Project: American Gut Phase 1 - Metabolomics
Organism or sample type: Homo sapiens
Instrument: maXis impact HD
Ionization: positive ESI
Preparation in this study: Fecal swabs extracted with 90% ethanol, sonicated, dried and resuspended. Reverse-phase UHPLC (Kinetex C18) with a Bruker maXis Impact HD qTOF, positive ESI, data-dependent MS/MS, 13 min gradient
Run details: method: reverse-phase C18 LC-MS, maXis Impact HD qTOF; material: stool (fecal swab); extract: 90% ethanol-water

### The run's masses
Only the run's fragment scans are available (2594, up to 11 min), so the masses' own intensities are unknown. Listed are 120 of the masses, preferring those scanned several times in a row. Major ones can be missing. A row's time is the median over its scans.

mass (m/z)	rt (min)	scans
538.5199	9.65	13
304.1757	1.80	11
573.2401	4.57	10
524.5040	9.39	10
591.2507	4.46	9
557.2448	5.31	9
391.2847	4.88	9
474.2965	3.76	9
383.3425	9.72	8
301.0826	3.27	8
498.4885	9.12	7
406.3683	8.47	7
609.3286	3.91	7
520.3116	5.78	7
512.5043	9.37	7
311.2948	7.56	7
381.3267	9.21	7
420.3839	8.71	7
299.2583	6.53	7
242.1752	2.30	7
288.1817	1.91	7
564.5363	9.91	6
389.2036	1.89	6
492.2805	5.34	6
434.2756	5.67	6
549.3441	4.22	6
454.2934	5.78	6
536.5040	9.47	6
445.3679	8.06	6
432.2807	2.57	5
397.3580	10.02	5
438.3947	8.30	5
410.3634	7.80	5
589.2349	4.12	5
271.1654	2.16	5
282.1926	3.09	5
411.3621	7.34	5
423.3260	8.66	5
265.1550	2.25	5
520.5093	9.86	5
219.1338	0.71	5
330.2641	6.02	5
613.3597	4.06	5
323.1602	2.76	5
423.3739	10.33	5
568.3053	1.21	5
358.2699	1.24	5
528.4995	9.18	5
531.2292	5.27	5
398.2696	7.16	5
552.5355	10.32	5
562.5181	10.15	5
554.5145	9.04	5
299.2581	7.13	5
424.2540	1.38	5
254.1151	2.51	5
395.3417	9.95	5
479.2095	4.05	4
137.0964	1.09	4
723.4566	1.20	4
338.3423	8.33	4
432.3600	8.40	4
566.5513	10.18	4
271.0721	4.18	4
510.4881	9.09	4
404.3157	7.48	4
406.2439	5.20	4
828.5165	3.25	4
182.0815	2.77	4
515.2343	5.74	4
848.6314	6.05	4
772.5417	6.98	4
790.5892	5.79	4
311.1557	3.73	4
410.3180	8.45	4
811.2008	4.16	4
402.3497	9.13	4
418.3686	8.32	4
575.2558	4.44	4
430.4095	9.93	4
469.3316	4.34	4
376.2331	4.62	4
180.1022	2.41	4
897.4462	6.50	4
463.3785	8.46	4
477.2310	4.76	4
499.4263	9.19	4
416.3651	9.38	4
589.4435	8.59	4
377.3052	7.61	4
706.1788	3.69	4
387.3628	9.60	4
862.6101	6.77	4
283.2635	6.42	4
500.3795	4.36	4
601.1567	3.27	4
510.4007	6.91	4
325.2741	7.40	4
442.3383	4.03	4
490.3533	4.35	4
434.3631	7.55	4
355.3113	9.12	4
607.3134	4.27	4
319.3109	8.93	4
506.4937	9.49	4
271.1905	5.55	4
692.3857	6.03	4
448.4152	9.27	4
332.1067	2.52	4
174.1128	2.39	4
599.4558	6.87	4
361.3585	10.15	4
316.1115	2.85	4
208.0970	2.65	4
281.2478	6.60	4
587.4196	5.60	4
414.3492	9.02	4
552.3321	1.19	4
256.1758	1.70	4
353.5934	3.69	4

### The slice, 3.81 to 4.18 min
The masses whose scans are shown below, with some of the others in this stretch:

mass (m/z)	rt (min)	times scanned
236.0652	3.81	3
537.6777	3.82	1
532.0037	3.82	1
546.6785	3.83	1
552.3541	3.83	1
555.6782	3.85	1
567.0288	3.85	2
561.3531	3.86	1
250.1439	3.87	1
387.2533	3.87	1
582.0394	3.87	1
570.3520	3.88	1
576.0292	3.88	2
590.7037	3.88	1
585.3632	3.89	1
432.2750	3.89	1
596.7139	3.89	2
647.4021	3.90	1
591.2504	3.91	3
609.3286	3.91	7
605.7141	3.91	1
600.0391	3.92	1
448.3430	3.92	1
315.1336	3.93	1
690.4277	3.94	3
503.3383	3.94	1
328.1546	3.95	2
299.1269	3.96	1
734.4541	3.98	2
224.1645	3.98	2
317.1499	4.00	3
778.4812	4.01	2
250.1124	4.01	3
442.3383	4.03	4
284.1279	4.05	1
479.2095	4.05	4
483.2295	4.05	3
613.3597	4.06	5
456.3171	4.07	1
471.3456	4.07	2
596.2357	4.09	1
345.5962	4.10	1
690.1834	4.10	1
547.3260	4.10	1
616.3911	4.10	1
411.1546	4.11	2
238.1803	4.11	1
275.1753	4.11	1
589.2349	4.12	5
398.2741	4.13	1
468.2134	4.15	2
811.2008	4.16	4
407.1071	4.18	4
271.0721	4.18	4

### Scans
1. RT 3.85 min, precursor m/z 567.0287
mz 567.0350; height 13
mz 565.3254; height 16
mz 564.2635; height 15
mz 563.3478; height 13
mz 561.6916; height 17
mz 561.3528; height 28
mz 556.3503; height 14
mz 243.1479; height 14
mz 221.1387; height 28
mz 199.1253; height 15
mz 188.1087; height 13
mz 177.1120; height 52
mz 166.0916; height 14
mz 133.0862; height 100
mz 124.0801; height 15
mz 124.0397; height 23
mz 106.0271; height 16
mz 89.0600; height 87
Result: Fragments with one fitting formula: 133.0862 C6H13O3+, 124.0397 C6H6NO2+, 89.0600 C4H9O2+. Commonly read as 133.0862 (polyethylene glycol unit), 89.0600 (polyethylene glycol unit), though other structures fit. Formula: undetermined. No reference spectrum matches.

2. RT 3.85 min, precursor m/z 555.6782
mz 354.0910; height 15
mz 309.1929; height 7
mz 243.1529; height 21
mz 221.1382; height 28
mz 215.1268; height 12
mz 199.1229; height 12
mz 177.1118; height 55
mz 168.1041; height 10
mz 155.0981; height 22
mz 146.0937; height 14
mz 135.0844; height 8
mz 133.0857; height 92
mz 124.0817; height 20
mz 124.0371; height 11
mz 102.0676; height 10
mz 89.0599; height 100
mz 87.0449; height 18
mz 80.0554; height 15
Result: Fragments with one fitting formula: 133.0857 C6H13O3+, 89.0599 C4H9O2+. Commonly read as 133.0857 (polyethylene glycol unit), 89.0599 (polyethylene glycol unit), though other structures fit. Formula: undetermined. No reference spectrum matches.

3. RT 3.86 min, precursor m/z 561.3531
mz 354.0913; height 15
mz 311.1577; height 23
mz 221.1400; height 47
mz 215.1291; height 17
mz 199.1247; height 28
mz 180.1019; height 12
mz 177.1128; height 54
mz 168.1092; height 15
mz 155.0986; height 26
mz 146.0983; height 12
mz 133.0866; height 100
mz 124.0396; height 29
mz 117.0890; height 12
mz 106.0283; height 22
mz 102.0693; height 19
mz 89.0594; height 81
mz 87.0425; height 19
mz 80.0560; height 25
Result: Fragments with one fitting formula: 133.0866 C6H13O3+, 124.0396 C6H6NO2+, 89.0594 C4H9O2+. Commonly read as 133.0866 (polyethylene glycol unit), 89.0594 (polyethylene glycol unit), though other structures fit. Formula: undetermined. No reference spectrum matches.

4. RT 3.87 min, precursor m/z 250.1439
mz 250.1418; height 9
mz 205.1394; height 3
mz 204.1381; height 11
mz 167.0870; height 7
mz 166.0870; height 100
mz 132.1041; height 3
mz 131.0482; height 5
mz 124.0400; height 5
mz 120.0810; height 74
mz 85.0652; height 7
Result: The ion is C14H20NO3+. Likely class: Carboxylic acids and derivatives.
Peaks:
  85.0652 C5H9O+ loss of C9H11NO2
  120.0810 C8H10N+ loss of C6H10O3
  124.0400 C6H6NO2+ loss of C8H14O
  166.0870 C9H12NO2+ loss of C5H8O
  204.1381 C13H18NO+ loss of CH2O2
  250.1418 C14H20NO3+ precursor

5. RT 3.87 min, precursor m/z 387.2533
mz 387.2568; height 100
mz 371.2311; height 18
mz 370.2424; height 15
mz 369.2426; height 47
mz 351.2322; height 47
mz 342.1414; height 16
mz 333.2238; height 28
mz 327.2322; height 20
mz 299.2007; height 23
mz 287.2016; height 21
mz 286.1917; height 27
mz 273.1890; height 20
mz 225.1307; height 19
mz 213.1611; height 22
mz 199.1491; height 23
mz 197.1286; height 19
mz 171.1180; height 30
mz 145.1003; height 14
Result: Neutral losses: H2O to 369.2426, 2 H2O to 351.2322, C2H4O2 to 327.2322. Formula: undetermined. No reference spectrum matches.

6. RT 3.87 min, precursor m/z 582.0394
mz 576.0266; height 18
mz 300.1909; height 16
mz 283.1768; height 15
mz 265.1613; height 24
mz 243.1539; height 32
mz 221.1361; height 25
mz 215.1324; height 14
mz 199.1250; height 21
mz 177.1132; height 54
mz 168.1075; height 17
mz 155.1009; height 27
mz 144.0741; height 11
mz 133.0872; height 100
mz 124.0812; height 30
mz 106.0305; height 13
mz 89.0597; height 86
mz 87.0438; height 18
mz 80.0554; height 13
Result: Fragments with one fitting formula: 89.0597 C4H9O2+, 87.0438 C4H7O2+. Commonly read as 89.0597 (polyethylene glycol unit), though other structures fit. Formula: undetermined. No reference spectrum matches.

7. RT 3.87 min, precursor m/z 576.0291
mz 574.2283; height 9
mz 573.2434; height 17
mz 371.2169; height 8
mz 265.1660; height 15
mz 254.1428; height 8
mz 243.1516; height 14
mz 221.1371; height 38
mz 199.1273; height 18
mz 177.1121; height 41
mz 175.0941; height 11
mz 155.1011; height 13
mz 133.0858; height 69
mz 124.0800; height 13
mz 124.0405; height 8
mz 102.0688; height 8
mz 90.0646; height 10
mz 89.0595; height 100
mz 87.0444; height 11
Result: Fragments with one fitting formula: 133.0858 C6H13O3+, 89.0595 C4H9O2+, 87.0444 C4H7O2+. Commonly read as 133.0858 (polyethylene glycol unit), 89.0595 (polyethylene glycol unit), though other structures fit. Formula: undetermined. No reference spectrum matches.

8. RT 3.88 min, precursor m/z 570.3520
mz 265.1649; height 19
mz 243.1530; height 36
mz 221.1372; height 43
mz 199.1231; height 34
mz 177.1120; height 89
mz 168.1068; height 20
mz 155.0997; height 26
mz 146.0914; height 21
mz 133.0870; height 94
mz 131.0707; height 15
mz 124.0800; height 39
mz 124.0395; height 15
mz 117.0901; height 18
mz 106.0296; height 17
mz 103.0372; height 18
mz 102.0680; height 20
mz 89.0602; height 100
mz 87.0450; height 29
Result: Fragments with one fitting formula: 131.0707 C6H11O3+, 124.0395 C6H6NO2+, 89.0602 C4H9O2+. Commonly read as 89.0602 (polyethylene glycol unit), though other structures fit. Formula: undetermined. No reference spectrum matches.

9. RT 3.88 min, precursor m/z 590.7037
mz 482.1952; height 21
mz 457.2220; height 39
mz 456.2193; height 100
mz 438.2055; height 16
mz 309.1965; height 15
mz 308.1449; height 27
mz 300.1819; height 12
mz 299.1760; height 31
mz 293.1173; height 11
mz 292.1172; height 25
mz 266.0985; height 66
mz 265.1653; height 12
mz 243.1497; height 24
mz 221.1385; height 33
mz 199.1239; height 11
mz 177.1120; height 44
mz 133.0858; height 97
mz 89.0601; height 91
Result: Fragments with one fitting formula: 133.0858 C6H13O3+, 89.0601 C4H9O2+. Commonly read as 133.0858 (polyethylene glycol unit), 89.0601 (polyethylene glycol unit), though other structures fit. Formula: undetermined. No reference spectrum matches.

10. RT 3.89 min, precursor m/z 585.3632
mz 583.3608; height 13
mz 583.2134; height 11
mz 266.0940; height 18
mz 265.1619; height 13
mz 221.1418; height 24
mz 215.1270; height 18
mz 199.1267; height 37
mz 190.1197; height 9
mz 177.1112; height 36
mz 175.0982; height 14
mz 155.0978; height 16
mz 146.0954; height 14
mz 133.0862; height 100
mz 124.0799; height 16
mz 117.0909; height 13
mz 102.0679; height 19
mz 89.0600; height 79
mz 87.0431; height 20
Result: Fragments with one fitting formula: 133.0862 C6H13O3+, 117.0909 C6H13O2+, 89.0600 C4H9O2+. Commonly read as 133.0862 (polyethylene glycol unit), 89.0600 (polyethylene glycol unit), though other structures fit. Formula: undetermined. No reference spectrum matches.

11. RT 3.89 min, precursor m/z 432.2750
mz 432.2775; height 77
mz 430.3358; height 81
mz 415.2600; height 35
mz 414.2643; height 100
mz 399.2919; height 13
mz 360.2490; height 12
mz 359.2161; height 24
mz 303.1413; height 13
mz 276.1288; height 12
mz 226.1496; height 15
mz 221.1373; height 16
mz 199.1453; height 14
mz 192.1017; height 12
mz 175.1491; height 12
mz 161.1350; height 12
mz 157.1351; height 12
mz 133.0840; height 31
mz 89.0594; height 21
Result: Ion formula probably C25H38NO5+.

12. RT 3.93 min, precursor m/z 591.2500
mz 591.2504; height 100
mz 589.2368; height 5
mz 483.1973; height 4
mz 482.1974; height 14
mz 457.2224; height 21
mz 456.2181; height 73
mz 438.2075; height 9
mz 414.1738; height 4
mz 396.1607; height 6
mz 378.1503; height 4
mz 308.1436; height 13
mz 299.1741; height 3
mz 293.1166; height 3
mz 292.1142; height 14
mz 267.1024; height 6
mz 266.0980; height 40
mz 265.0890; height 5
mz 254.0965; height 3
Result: C33H36FN2O7+; most likely C33H35FN2O7 as [M+H]+. No structure assigned. Likely class: Pyrroles.
Peaks:
  254.0965 C19H12N+
  266.0980 C17H13FNO+
  292.1142 C19H15FNO+
  308.1436 C23H18N+
  483.1973 C31H28FO4+ loss of C2H8N2O3
  591.2504 C33H36FN2O7+ precursor

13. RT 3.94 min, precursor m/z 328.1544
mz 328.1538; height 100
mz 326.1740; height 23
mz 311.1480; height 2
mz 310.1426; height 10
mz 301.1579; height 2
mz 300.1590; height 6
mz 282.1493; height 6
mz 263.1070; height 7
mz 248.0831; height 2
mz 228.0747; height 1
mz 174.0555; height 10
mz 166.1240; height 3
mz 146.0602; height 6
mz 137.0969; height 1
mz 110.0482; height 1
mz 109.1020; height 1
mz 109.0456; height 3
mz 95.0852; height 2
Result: The ion is C19H22NO4+.

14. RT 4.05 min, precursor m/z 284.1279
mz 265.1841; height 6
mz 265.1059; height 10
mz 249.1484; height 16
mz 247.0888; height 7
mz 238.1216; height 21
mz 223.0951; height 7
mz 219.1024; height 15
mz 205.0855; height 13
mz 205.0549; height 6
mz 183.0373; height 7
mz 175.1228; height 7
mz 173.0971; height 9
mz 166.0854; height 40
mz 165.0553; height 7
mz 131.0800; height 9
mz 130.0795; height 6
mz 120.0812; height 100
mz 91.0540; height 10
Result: [M+H]+ of C17H17NO3, probably O=C(Cc1ccccc1)NC(Cc1ccccc1)C(=O)O. Likely class: Carboxylic acids and derivatives.
Chance of each structure for C17H17NO3 [M+H]+:
  O=C(Cc1ccccc1)NC(Cc1ccccc1)C(=O)O: 0.82
  other: 0.18
Peaks:
  91.0540 C7H7+ benzyl/tropylium
  120.0812 C8H10N+ phenylalanine immonium
  165.0553 C9H9O3+ loss of C8H9N
  173.0971 C12H13O+ loss of C5H5NO2
  205.0855 C12H13O3+ loss of C5H5N
  219.1024 C13H15O3+ loss of C4H3N

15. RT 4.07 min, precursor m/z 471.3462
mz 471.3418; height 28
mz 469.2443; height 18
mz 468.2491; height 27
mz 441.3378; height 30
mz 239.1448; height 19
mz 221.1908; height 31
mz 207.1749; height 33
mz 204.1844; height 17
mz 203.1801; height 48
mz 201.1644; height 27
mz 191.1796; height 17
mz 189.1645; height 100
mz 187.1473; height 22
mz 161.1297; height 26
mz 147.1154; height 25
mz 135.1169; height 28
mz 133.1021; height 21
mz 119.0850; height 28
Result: The ion is C30H47O4+.

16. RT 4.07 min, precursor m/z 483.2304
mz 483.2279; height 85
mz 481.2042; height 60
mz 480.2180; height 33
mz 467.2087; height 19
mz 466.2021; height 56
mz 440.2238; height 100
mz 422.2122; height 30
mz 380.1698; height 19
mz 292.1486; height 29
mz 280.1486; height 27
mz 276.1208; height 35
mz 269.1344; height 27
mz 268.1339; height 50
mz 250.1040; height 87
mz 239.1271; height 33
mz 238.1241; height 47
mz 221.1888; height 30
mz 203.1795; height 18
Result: The ion is C27H32FN2O5+. A better scan would help confirm this.

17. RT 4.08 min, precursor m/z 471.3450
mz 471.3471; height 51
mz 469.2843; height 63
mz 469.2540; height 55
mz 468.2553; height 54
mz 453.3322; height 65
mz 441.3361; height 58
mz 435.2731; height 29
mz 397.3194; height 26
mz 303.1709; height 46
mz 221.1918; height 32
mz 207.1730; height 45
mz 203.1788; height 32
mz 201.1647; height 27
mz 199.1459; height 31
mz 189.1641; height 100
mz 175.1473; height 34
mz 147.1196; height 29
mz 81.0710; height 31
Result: Ion formula probably C28H48NaO4+.

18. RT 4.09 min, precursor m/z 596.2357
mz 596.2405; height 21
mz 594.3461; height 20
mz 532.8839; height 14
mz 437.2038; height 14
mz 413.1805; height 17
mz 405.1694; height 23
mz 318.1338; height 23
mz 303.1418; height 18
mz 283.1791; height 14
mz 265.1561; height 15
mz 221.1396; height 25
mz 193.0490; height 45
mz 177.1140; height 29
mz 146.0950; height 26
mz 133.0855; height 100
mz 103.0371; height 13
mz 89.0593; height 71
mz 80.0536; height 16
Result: Fragments with one fitting formula: 89.0593 C4H9O2+. Commonly read as 89.0593 (polyethylene glycol unit), though other structures fit. Formula: undetermined. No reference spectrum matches.

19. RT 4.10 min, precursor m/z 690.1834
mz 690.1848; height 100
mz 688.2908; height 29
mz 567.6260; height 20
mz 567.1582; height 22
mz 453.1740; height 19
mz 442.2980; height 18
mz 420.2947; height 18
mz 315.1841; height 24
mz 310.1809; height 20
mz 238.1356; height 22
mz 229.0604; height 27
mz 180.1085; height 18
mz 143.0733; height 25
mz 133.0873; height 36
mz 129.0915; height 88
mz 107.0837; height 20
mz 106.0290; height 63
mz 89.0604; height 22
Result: Fragments with one fitting formula: 129.0915 C7H13O2+, 89.0604 C4H9O2+. Commonly read as 89.0604 (polyethylene glycol unit), though other structures fit. Formula: undetermined. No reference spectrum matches.

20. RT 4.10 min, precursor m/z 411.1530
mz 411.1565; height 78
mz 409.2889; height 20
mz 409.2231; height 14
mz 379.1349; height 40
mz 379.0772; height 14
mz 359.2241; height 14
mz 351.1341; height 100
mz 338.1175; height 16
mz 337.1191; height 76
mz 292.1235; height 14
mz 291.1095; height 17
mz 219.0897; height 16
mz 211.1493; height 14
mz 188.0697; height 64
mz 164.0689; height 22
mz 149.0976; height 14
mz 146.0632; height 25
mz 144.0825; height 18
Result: Formula: undetermined. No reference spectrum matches.

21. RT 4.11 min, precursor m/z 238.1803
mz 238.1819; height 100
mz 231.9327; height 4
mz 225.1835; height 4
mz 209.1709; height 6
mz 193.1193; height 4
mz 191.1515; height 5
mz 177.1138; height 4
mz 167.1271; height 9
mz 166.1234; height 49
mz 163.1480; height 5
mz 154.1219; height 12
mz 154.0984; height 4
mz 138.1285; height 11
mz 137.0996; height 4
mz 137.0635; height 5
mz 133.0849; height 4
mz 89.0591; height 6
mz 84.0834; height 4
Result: The ion is C14H24NO2+.
Peaks:
  138.1285 C9H16N+ loss of C5H8O2
  154.1219 C9H16NO+ loss of C5H8O
  163.1480 C12H19+ loss of C2H5NO2
  166.1234 C10H16NO+ loss of C4H8O
  238.1819 C14H24NO2+ precursor

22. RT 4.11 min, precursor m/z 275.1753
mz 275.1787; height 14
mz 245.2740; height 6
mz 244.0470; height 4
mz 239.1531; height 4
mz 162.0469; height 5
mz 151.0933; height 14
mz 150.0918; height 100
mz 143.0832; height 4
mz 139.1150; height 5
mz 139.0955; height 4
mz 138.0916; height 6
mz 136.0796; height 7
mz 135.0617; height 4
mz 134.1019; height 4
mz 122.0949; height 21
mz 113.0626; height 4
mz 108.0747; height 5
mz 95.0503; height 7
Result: Ion formula probably C16H23N2O2+.
Peaks:
  138.0916 C8H12NO+ loss of C8H11NO
  150.0918 C9H12NO+ loss of C7H11NO
  275.1787 C16H23N2O2+ precursor

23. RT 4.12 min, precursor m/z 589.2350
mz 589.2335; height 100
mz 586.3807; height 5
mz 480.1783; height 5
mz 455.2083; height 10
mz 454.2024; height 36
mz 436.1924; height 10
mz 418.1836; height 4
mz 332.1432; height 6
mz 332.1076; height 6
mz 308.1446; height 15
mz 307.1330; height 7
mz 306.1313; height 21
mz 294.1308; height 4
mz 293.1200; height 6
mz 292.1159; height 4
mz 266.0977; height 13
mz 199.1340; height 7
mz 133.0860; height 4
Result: Fragments with one fitting formula: 133.0860 C6H13O3+. Formula: undetermined. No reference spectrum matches.

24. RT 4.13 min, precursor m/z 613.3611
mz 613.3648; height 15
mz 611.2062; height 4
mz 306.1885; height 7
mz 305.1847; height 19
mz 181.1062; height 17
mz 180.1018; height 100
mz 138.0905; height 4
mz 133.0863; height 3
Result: Ion formula probably C33H49N4O7+.
Peaks:
  180.1018 C10H14NO2+
  613.3648 C33H49N4O7+ precursor

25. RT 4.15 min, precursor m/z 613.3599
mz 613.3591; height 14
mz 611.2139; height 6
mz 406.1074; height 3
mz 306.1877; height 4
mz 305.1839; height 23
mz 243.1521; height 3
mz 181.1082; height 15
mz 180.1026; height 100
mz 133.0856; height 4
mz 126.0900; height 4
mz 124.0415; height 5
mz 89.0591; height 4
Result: Ion formula probably C33H49N4O7+.
Peaks:
  180.1026 C10H14NO2+
  613.3591 C33H49N4O7+ precursor

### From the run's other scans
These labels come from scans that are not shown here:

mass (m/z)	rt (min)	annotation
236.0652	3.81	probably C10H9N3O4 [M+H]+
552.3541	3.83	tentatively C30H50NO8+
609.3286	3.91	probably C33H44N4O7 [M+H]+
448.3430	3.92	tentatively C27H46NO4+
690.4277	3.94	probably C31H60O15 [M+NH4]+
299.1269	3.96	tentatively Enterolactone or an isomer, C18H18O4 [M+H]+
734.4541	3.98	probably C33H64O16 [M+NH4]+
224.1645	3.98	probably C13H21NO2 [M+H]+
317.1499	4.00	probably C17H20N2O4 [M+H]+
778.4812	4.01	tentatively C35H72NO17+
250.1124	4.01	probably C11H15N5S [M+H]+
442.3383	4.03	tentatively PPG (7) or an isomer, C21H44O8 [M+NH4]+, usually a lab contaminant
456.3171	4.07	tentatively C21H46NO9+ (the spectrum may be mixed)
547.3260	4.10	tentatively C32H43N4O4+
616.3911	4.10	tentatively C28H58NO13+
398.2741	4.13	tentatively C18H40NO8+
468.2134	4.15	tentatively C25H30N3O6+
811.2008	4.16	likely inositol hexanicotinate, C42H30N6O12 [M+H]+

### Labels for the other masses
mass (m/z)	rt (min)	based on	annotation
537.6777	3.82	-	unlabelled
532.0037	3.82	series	likely an ethoxylated polymer, one of a series 44.026 Da apart in neutral mass
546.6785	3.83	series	likely an ethoxylated polymer, one of a series 44.026 Da apart in neutral mass
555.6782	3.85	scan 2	unlabelled
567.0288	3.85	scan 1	unlabelled
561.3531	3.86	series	likely an ethoxylated polymer, one of a series 44.026 Da apart in neutral mass
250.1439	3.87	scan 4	C14H20NO3+
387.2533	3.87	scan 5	unlabelled
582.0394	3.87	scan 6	unlabelled
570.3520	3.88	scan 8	unlabelled
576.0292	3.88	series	likely an ethoxylated polymer, one of a series 44.026 Da apart in neutral mass
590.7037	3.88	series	likely an ethoxylated polymer, one of a series 44.026 Da apart in neutral mass
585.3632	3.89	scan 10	unlabelled
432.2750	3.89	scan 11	tentatively C25H38NO5+
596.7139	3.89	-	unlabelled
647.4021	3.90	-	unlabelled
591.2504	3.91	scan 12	probably C33H35FN2O7 [M+H]+
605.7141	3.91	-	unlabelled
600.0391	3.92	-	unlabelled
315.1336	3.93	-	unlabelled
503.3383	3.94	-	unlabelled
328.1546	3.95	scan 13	probably C19H22NO4+
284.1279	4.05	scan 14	likely O=C(Cc1ccccc1)NC(Cc1ccccc1)C(=O)O, C17H17NO3 [M+H]+
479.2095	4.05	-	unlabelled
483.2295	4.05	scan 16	probably C27H32FN2O5+
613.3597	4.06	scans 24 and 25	tentatively C33H49N4O7+
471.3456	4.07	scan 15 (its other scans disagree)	probably C30H47O4+
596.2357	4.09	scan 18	unlabelled
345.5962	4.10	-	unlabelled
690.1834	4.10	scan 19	unlabelled
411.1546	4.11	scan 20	unlabelled
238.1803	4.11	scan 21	C14H24NO2+
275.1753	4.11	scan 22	tentatively C16H23N2O2+
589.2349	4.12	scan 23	unlabelled
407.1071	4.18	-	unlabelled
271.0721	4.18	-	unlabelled